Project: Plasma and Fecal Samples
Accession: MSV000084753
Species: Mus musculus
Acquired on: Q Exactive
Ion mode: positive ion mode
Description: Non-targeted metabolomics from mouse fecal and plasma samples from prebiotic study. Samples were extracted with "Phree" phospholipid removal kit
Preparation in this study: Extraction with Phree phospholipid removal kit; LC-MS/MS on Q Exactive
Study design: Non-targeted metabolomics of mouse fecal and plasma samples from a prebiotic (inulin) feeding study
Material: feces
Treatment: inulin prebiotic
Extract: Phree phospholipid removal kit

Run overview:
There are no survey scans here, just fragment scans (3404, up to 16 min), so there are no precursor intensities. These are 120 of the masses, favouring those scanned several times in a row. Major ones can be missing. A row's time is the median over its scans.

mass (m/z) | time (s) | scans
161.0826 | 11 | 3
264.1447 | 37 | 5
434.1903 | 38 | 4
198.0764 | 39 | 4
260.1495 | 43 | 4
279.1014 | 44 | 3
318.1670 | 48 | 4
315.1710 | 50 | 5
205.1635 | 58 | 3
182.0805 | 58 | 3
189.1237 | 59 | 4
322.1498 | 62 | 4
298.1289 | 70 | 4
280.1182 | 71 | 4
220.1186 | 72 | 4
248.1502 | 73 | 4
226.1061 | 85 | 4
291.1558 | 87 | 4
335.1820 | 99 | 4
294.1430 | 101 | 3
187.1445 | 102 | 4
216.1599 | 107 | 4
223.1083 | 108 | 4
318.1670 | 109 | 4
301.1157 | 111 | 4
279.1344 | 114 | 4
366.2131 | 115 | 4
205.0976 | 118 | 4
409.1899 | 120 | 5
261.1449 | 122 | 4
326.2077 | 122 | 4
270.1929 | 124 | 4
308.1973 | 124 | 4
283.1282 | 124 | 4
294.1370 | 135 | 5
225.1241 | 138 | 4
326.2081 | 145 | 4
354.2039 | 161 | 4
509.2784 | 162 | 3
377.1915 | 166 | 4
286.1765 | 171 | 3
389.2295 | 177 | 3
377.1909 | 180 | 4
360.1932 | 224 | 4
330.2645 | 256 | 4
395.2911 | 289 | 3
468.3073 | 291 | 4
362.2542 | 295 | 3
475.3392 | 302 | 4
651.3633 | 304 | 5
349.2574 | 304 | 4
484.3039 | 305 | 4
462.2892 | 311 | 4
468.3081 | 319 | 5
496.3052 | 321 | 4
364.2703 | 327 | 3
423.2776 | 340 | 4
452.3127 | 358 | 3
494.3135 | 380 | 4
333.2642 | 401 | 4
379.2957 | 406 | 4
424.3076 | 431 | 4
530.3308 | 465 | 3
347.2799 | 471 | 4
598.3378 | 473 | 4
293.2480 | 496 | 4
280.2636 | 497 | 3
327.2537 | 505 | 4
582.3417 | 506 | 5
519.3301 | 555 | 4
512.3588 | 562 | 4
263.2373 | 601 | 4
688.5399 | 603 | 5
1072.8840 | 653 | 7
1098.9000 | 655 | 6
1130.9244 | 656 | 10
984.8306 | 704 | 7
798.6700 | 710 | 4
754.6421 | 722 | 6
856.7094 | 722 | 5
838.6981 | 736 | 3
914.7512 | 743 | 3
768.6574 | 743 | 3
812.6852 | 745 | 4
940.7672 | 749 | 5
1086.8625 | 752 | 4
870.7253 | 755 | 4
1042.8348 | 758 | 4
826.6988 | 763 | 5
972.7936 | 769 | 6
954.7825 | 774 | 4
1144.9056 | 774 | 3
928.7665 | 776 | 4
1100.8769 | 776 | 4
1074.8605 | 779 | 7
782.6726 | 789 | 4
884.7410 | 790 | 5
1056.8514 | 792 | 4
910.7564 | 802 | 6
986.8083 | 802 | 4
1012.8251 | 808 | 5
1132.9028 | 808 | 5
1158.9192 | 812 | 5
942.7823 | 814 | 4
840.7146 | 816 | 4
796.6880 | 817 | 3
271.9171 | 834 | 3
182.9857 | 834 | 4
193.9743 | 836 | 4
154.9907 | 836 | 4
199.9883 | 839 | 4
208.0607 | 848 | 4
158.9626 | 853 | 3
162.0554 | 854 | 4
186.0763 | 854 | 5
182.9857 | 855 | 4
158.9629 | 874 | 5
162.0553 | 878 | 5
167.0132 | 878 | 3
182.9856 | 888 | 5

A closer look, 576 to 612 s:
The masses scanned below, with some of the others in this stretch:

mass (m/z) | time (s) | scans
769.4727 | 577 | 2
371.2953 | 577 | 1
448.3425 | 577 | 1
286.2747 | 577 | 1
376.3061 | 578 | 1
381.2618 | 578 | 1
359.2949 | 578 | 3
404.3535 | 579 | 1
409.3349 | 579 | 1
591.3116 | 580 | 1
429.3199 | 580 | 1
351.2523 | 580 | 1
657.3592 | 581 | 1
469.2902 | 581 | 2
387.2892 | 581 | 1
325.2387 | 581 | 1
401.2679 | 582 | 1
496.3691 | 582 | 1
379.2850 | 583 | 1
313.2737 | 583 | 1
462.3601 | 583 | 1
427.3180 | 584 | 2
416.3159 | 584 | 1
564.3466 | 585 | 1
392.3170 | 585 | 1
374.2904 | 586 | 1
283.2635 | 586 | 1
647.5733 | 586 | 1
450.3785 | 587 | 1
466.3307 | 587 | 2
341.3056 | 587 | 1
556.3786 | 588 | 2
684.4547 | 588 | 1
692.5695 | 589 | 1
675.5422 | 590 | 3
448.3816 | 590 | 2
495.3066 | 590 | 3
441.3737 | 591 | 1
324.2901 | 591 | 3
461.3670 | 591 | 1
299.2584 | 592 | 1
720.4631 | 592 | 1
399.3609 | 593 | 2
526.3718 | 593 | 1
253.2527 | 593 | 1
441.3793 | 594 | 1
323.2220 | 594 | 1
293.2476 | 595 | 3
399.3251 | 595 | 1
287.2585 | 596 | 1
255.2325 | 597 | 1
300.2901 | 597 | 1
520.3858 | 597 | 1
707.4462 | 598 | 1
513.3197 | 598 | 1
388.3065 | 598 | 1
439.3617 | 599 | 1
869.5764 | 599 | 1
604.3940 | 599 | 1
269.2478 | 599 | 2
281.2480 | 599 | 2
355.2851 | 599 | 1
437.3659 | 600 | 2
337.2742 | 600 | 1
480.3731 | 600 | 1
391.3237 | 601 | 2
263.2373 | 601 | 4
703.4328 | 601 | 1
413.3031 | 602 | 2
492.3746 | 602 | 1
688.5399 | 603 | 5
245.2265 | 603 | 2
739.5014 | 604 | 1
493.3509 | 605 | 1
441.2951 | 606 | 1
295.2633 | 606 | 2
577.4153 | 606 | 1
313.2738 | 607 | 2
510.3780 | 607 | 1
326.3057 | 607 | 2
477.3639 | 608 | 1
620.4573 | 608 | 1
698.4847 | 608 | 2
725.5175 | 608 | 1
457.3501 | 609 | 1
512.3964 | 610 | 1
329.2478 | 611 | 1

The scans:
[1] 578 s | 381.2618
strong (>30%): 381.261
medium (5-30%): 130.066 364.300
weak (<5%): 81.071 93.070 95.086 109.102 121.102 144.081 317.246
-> Best ion formula, uncertain: C20H38NaO5+. This ion alone may not settle the call.

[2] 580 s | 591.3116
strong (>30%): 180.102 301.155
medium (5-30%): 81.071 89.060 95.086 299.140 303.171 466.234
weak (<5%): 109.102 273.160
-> Low-mass fragments fit 95.086 C7H11+, 89.060 C4H9O2+, 81.071 C6H9+.

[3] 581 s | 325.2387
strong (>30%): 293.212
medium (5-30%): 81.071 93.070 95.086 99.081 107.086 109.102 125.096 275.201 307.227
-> C19H33O4+; most likely C19H32O4 as [M+H]+. No structure assigned. (p = 0.97).
Peak assignments:
307.227 C19H31O3+
293.212 C18H29O3+
275.201 C18H27O2+
125.096 C8H13O+
109.102 C8H13+
107.086 C8H11+
99.081 C6H11O+
95.086 C7H11+
93.070 C7H9+
81.071 C6H9+

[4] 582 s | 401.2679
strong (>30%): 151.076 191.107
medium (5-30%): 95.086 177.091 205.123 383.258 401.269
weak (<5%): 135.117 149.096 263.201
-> Ion formula C25H37O4+; adduct and structure open. (p = 1.00).
Peak assignments:
401.269 C25H37O4+ (precursor)
383.258 C25H35O3+
205.123 C13H17O2+
191.107 C12H15O2+
177.091 C11H13O2+
151.076 C9H11O2+
149.096 C10H13O+
95.086 C7H11+

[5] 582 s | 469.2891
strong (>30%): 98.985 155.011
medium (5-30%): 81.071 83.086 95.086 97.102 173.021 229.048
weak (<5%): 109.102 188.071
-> Low-mass fragments fit 97.102 C7H13+, 95.086 C7H11+, 83.086 C6H11+, 81.071 C6H9+.

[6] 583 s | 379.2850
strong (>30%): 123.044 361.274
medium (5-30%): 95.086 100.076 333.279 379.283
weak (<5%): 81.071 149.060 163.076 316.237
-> Ion formula C23H39O4+; adduct and structure open. (p = 1.00).
Peak assignments:
379.283 C23H39O4+ (precursor)
361.274 C23H37O3+
333.279 C22H37O2+
163.076 C10H11O2+
149.060 C9H9O2+
123.044 C7H7O2+
95.086 C7H11+
81.071 C6H9+

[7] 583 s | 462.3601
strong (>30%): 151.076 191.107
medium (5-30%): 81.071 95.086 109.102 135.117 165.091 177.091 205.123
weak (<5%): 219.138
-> C28H48NO4+; most likely C28H44O4 as [M+NH4]+. No structure assigned. (p = 0.98). Likely class: Prenol lipids.
Peak assignments:
219.138 C14H19O2+
205.123 C13H17O2+
191.107 C12H15O2+
177.091 C11H13O2+
165.091 C10H13O2+
151.076 C9H11O2+
135.117 C10H15+
109.102 C8H13+
95.086 C7H11+
81.071 C6H9+

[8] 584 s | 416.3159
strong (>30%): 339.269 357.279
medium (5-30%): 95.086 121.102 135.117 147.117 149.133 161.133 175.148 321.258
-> Ion formula C26H42NO3+; adduct and structure open. (p = 0.96). Likely class: Steroids and steroid derivatives.
Peak assignments:
357.279 C24H37O2+
339.269 C24H35O+
321.258 C24H33+
175.148 C13H19+
161.133 C12H17+
149.133 C11H17+
147.117 C11H15+
135.117 C10H15+
121.102 C9H13+
95.086 C7H11+

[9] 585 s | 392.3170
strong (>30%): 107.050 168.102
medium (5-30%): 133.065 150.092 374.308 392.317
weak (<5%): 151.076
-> C24H42NO3+; most likely C24H41NO3 as [M+H]+. No structure assigned. (p = 0.99). Likely class: Benzene and substituted derivatives.
Structure candidates for C24H41NO3 [M+H]+, most likely first:
CCCCCCCCCCCCCCC(=O)NC(CO)Cc1ccc(O)cc1 (in silico), p=0.16
not listed, p=0.84
Peak assignments:
392.317 C24H42NO3+ (precursor)
374.308 C24H40NO2+
168.102 C9H14NO2+
151.076 C9H11O2+
150.092 C9H12NO+
133.065 C9H9O+
107.050 C7H7O+

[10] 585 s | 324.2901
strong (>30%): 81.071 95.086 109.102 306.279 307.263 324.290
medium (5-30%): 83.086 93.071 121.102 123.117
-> Ion formula C20H38NO2+; adduct and structure open. (p = 0.99).
Peak assignments:
324.290 C20H38NO2+ (precursor)
307.263 C20H35O2+
306.279 C20H36NO+
123.117 C9H15+
121.102 C9H13+
109.102 C8H13+
95.086 C7H11+
93.071 C7H9+
83.086 C6H11+
81.071 C6H9+

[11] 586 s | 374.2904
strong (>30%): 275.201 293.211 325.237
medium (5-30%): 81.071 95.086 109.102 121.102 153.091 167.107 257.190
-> C20H40NO5+; most likely C20H36O5 as [M+NH4]+. No structure assigned. (p = 0.96).
Peak assignments:
325.237 C19H33O4+
293.211 C18H29O3+
275.201 C18H27O2+
257.190 C18H25O+
167.107 C10H15O2+
153.091 C9H13O2+
121.102 C9H13+
109.102 C8H13+
95.086 C7H11+
81.071 C6H9+

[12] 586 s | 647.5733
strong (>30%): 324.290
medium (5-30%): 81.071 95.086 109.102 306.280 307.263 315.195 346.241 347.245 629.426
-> Ion formula C40H75N2O4+; adduct and structure open. (p = 0.93).
Peak assignments:
324.290 C20H38NO2+
315.195 C20H27O3+
307.263 C20H35O2+
306.280 C20H36NO+
109.102 C8H13+
95.086 C7H11+
81.071 C6H9+

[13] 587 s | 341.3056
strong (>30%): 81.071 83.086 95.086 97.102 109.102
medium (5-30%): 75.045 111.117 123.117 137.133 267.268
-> Ion formula C21H41O3+; adduct and structure open. (p = 1.00).
Peak assignments:
267.268 C18H35O+
137.133 C10H17+
123.117 C9H15+
111.117 C8H15+
109.102 C8H13+
97.102 C7H13+
95.086 C7H11+
83.086 C6H11+
81.071 C6H9+
75.045 C3H7O2+

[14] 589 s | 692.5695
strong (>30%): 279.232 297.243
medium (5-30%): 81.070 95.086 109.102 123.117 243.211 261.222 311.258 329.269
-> Best ion formula, uncertain: C38H78NO9+. (p = 0.50).
Peak assignments:
329.269 C19H37O4+
311.258 C19H35O3+
297.243 C18H33O3+
279.232 C18H31O2+
261.222 C18H29O+
243.211 C18H27+
123.117 C9H15+
109.102 C8H13+
95.086 C7H11+
81.070 C6H9+

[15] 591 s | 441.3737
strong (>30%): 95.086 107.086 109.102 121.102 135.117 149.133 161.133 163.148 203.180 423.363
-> Ion formula C30H49O2+; adduct and structure open. (p = 1.00).
Peak assignments:
423.363 C30H47O+
203.180 C15H23+
163.148 C12H19+
161.133 C12H17+
149.133 C11H17+
135.117 C10H15+
121.102 C9H13+
109.102 C8H13+
107.086 C8H11+
95.086 C7H11+

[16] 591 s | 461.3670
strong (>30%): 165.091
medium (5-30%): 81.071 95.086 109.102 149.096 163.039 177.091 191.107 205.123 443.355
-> Formula candidates: C26H53O4S+ 0.67. The first would be C26H52O4S as [M+H]+. Under C26H53O4S+: fragments: 443.355 C26H51O3S+, 165.091 C10H13O2+, 149.096 C10H13O+, 109.102 C8H13+, 95.086 C7H11+, 81.071 C6H9+.

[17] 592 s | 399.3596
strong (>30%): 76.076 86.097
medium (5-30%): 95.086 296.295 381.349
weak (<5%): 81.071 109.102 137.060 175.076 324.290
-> C23H47N2O3+; most likely C23H46N2O3 as [M+H]+. No structure assigned. (p = 0.90).
Peak assignments:
381.349 C23H45N2O2+
324.290 C20H38NO2+
296.295 C19H38NO+
137.060 C8H9O2+
109.102 C8H13+
95.086 C7H11+
86.097 C5H12N+
81.071 C6H9+
76.076 C3H10NO+

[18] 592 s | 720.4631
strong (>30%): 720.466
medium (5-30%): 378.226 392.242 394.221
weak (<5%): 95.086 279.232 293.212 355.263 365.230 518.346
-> Low-mass fragments fit 95.086 C7H11+. Formula candidates: C38H67NNaO10+ 0.16.

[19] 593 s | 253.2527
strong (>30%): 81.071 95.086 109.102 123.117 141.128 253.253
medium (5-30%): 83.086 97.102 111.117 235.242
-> Ion formula C17H33O+; adduct and structure open. (p = 1.00).
Peak assignments:
253.253 C17H33O+ (precursor)
235.242 C17H31+
141.128 C9H17O+
123.117 C9H15+
111.117 C8H15+
109.102 C8H13+
97.102 C7H13+
95.086 C7H11+
83.086 C6H11+
81.071 C6H9+

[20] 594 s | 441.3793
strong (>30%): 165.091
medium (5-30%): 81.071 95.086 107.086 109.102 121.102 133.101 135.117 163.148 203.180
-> Low-mass fragments fit 163.148 C12H19+, 135.117 C10H15+, 133.101 C10H13+, 121.102 C9H13+, 109.102 C8H13+, 107.086 C8H11+, 95.086 C7H11+, 81.071 C6H9+.

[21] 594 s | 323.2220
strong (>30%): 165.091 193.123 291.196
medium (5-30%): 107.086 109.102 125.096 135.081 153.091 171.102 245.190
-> C19H31O4+; most likely C19H30O4 as [M+H]+. No structure assigned. (p = 0.97).
Peak assignments:
291.196 C18H27O3+
245.190 C17H25O+
193.123 C12H17O2+
171.102 C9H15O3+
165.091 C10H13O2+
153.091 C9H13O2+
135.081 C9H11O+
125.096 C8H13O+
109.102 C8H13+
107.086 C8H11+

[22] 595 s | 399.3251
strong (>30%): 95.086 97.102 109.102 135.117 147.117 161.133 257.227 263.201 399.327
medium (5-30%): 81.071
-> Low-mass fragments fit 161.133 C12H17+, 147.117 C11H15+, 135.117 C10H15+, 109.102 C8H13+, 97.102 C7H13+, 95.086 C7H11+, 81.071 C6H9+.

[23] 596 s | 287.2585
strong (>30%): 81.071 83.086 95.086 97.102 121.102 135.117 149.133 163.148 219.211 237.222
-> C17H35O3+; most likely C17H34O3 as [M+H]+. No structure assigned. (p = 0.99). Likely class: Fatty Acyls.
Peak assignments:
237.222 C16H29O+
219.211 C16H27+
149.133 C11H17+
135.117 C10H15+
121.102 C9H13+
97.102 C7H13+
95.086 C7H11+
83.086 C6H11+
81.071 C6H9+

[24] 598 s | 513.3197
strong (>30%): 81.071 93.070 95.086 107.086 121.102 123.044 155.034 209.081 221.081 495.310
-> Ion formula C24H50O9P+; adduct and structure open. This ion alone may not settle the call. (p = 0.91).
Peak assignments:
495.310 C24H48O8P+
221.081 C12H13O4+
209.081 C11H13O4+
155.034 C7H7O4+
123.044 C7H7O2+
121.102 C9H13+
107.086 C8H11+
95.086 C7H11+
93.070 C7H9+
81.071 C6H9+

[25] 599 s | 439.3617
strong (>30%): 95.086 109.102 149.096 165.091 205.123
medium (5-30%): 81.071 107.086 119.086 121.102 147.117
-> Low-mass fragments fit 147.117 C11H15+, 121.102 C9H13+, 119.086 C9H11+, 109.102 C8H13+, 107.086 C8H11+, 95.086 C7H11+, 81.071 C6H9+. Formula candidates: C27H51O2S+ 0.37.

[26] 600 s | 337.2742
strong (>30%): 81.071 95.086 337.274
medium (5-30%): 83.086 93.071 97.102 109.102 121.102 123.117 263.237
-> Ion formula C21H37O3+; adduct and structure open. (p = 1.00).
Peak assignments:
337.274 C21H37O3+ (precursor)
263.237 C18H31O+
123.117 C9H15+
121.102 C9H13+
109.102 C8H13+
97.102 C7H13+
95.086 C7H11+
93.071 C7H9+
83.086 C6H11+
81.071 C6H9+

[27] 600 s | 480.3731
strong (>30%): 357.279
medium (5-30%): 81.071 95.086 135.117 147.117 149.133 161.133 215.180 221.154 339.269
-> Low-mass fragments fit 161.133 C12H17+, 149.133 C11H17+, 147.117 C11H15+, 135.117 C10H15+, 95.086 C7H11+, 81.071 C6H9+.

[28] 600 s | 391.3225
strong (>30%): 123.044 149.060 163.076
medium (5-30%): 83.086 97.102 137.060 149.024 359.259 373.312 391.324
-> Ion formula C25H43O3+; adduct and structure open. (p = 1.00). Likely class: Fatty Acyls.
Structure candidates for C25H42O3 [M+H]+, most likely first:
1-(3,5-dihydroxyphenyl)nonadecan-2-one, CCCCCCCCCCCCCCCCCC(=O)Cc1cc(O)cc(O)c1, p=0.10
OCCCCCCCCCCC=CCCCCCCCc1cc(O)cc(O)c1 (in silico), p=0.03
not listed, p=0.87
Peak assignments:
391.324 C25H43O3+ (precursor)
373.312 C25H41O2+
163.076 C10H11O2+
149.060 C9H9O2+
137.060 C8H9O2+
123.044 C7H7O2+
97.102 C7H13+
83.086 C6H11+

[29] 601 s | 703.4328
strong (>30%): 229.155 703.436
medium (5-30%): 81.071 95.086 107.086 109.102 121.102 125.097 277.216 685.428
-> Low-mass fragments fit 125.097 C8H13O+, 121.102 C9H13+, 109.102 C8H13+, 107.086 C8H11+, 95.086 C7H11+, 81.071 C6H9+.

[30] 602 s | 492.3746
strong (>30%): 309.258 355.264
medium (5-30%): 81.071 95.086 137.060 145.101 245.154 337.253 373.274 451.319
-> Low-mass fragments fit 145.101 C11H13+, 95.086 C7H11+, 81.071 C6H9+.

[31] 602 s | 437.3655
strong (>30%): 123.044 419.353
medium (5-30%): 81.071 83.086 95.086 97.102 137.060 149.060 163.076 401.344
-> C27H49O4+; most likely C27H48O4 as [M+H]+. No structure assigned. (p = 0.96).
Structure candidates for C27H48O4 [M+H]+, most likely first:
OCCCCCCCCCCCCCCCCCCCC(O)Cc1cc(O)cc(O)c1 (in silico), p=0.07
CCCCCCC(O)C(O)CCCCCCCCCCCCCc1cc(O)cc(O)c1 (in silico), p=0.06
not listed, p=0.87
Peak assignments:
419.353 C27H47O3+
401.344 C27H45O2+
163.076 C10H11O2+
149.060 C9H9O2+
137.060 C8H9O2+
123.044 C7H7O2+
97.102 C7H13+
95.086 C7H11+
83.086 C6H11+
81.071 C6H9+

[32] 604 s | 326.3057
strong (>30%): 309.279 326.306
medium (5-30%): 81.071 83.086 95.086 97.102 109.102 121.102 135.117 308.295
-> A weak lead: NAE 18:1, C20H39NO2, [M+H]+. (p = 0.53).
Peak assignments:
326.306 C20H40NO2+ (precursor)
309.279 C20H37O2+
308.295 C20H38NO+
135.117 C10H15+
121.102 C9H13+
109.102 C8H13+
97.102 C7H13+
95.086 C7H11+
83.086 C6H11+
81.071 C6H9+

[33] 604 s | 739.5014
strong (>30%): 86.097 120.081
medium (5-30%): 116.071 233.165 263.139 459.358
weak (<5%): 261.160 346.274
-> C42H67N4O7+; most likely C42H66N4O7 as [M+H]+. No structure assigned. (p = 0.92). Likely class: Carboxylic acids and derivatives.
Structure candidates for C42H66N4O7 [M+H]+, most likely first:
CCCCCC=CCC=CCCCCCCCC(=O)NC(C(=O)NC(C(=O)NC(Cc1ccccc1)C(=O)N1CCCC1C(=O)O)C(C)CC)C(C)O (in silico), p=0.18
not listed, p=0.82
Peak assignments:
459.358 C28H47N2O3+
346.274 C22H36NO2+
263.139 C14H19N2O3+
233.165 C14H21N2O+
120.081 C8H10N+
116.071 C5H10NO2+
86.097 C5H12N+

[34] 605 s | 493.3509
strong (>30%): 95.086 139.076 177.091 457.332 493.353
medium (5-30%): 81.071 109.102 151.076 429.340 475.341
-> Ion formula C29H49O6+; adduct and structure open. (p = 0.98).
Peak assignments:
493.353 C29H49O6+ (precursor)
475.341 C29H47O5+
457.332 C29H45O4+
177.091 C11H13O2+
151.076 C9H11O2+
139.076 C8H11O2+
109.102 C8H13+
95.086 C7H11+
81.071 C6H9+

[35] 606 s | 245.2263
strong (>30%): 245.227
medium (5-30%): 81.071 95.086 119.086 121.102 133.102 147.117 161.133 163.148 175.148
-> Ion formula C18H29+; adduct and structure open. (p = 1.00).
Peak assignments:
245.227 C18H29+ (precursor)
175.148 C13H19+
163.148 C12H19+
161.133 C12H17+
147.117 C11H15+
133.102 C10H13+
121.102 C9H13+
119.086 C9H11+
95.086 C7H11+
81.071 C6H9+

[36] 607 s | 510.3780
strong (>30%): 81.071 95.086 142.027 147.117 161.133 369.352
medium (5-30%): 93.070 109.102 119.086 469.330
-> Best ion formula, uncertain: C29H52NO6+. This ion alone may not settle the call. (p = 0.63).
Peak assignments:
369.352 C27H45+
161.133 C12H17+
147.117 C11H15+
142.027 C6H6O4+•
119.086 C9H11+
109.102 C8H13+
95.086 C7H11+
93.070 C7H9+
81.071 C6H9+

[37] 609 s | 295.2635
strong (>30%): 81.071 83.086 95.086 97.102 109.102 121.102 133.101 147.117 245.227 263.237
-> C19H35O2+; most likely C19H34O2 as [M+H]+. No structure assigned. (p = 0.83).
Peak assignments:
263.237 C18H31O+
245.227 C18H29+
147.117 C11H15+
133.101 C10H13+
121.102 C9H13+
109.102 C8H13+
97.102 C7H13+
95.086 C7H11+
83.086 C6H11+
81.071 C6H9+

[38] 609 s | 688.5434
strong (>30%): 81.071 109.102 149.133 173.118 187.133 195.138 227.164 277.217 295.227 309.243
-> Low-mass fragments fit 173.118 C9H17O3+, 149.133 C11H17+, 109.102 C8H13+, 81.071 C6H9+. Formula candidates: C42H75NO4P+ 0.22.

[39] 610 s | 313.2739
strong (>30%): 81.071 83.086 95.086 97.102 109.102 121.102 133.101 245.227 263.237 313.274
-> Probably FA 18:1;O methyl ester, C19H36O3, as [M+H]+. (p = 0.75).
Peak assignments:
313.274 C19H37O3+ (precursor)
263.237 C18H31O+
245.227 C18H29+
133.101 C10H13+
121.102 C9H13+
109.102 C8H13+
97.102 C7H13+
95.086 C7H11+
83.086 C6H11+
81.071 C6H9+

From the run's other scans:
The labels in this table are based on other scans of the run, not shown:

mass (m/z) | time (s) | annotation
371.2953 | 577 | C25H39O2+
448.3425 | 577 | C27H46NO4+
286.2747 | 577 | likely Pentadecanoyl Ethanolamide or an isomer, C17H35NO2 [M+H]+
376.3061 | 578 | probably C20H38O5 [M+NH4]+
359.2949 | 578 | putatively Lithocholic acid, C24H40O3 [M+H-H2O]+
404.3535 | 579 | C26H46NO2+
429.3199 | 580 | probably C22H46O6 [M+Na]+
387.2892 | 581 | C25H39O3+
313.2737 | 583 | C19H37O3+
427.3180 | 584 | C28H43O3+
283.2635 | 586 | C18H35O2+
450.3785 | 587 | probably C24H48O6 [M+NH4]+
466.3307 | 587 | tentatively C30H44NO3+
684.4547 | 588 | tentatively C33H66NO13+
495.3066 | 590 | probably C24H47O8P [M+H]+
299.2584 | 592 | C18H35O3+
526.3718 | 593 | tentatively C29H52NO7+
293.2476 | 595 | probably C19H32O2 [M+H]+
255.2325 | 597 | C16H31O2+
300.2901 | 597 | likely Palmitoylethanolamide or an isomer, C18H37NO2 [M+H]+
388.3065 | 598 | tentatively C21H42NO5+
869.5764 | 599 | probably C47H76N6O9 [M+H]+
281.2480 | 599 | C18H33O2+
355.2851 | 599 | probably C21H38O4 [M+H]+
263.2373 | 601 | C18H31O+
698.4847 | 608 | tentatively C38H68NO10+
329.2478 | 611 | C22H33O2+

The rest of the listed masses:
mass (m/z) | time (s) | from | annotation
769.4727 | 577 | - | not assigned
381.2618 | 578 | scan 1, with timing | probably [M+Na]+ of the molecule that gives 376.3061 (C20H38O5)
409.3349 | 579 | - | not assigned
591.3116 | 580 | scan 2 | not assigned
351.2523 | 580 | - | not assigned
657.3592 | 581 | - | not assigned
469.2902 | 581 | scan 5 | not assigned
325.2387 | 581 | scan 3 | probably C19H32O4 [M+H]+
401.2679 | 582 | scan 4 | C25H37O4+
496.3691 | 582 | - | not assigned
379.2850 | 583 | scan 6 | C23H39O4+
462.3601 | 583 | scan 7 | probably C28H44O4 [M+NH4]+
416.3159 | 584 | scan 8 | C26H42NO3+
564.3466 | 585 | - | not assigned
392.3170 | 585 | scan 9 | probably C24H41NO3 [M+H]+
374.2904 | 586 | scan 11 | probably C20H36O5 [M+NH4]+
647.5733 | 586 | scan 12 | C40H75N2O4+
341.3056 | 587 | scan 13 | C21H41O3+
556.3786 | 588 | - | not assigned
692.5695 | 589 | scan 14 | tentatively C38H78NO9+
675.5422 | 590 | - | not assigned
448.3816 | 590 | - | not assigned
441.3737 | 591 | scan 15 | C30H49O2+
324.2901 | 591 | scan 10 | C20H38NO2+
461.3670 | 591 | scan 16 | not assigned
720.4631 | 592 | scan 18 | not assigned
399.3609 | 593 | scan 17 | probably C23H46N2O3 [M+H]+
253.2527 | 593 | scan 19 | C17H33O+
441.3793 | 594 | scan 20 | not assigned
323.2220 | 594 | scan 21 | probably C19H30O4 [M+H]+
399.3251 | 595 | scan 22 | not assigned
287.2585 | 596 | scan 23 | probably C17H34O3 [M+H]+
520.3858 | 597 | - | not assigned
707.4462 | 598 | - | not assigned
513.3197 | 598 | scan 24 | probably C24H50O9P+
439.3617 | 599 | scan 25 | not assigned
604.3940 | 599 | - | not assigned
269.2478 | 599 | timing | probably [M+H-H2O]+ of the molecule that gives 287.2585 (C17H34O3)
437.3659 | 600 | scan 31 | probably C27H48O4 [M+H]+
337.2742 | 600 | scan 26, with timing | probably [M+H-H2O]+ of the molecule that gives 355.2851 (C21H38O4)
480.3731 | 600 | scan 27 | not assigned
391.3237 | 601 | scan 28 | C25H43O3+
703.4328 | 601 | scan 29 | not assigned
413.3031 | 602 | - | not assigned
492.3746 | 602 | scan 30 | not assigned
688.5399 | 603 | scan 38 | not assigned
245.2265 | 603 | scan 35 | C18H29+
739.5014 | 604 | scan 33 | probably C42H66N4O7 [M+H]+
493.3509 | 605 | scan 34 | C29H49O6+
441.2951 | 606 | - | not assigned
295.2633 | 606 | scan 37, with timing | probably [M+H-H2O]+ of the molecule that gives 313.2738 (likely FA 18:1;O methyl ester)
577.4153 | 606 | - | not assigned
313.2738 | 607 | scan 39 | likely FA 18:1;O methyl ester, C19H36O3 [M+H]+
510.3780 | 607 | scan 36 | tentatively C29H52NO6+
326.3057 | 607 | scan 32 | tentatively NAE 18:1, C20H39NO2 [M+H]+
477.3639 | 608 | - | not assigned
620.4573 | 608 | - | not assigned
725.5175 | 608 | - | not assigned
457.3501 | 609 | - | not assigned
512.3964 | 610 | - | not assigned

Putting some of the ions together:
- At 578 s, 2 masses probably come from one molecule, C20H38O5: 376.3061 [M+NH4]+ and 381.2618 [M+Na]+.
- At 596 s, 2 masses probably come from one molecule, C17H34O3: 287.2585 [M+H]+ and 269.2478 [M+H-H2O]+.
- At 599 s, 2 masses probably come from one molecule, C21H38O4: 355.2851 [M+H]+ and 337.2742 [M+H-H2O]+.
- At 607 s, 2 masses probably come from one molecule, likely FA 18:1;O methyl ester (C19H36O3): 313.2738 [M+H]+ and 295.2633 [M+H-H2O]+.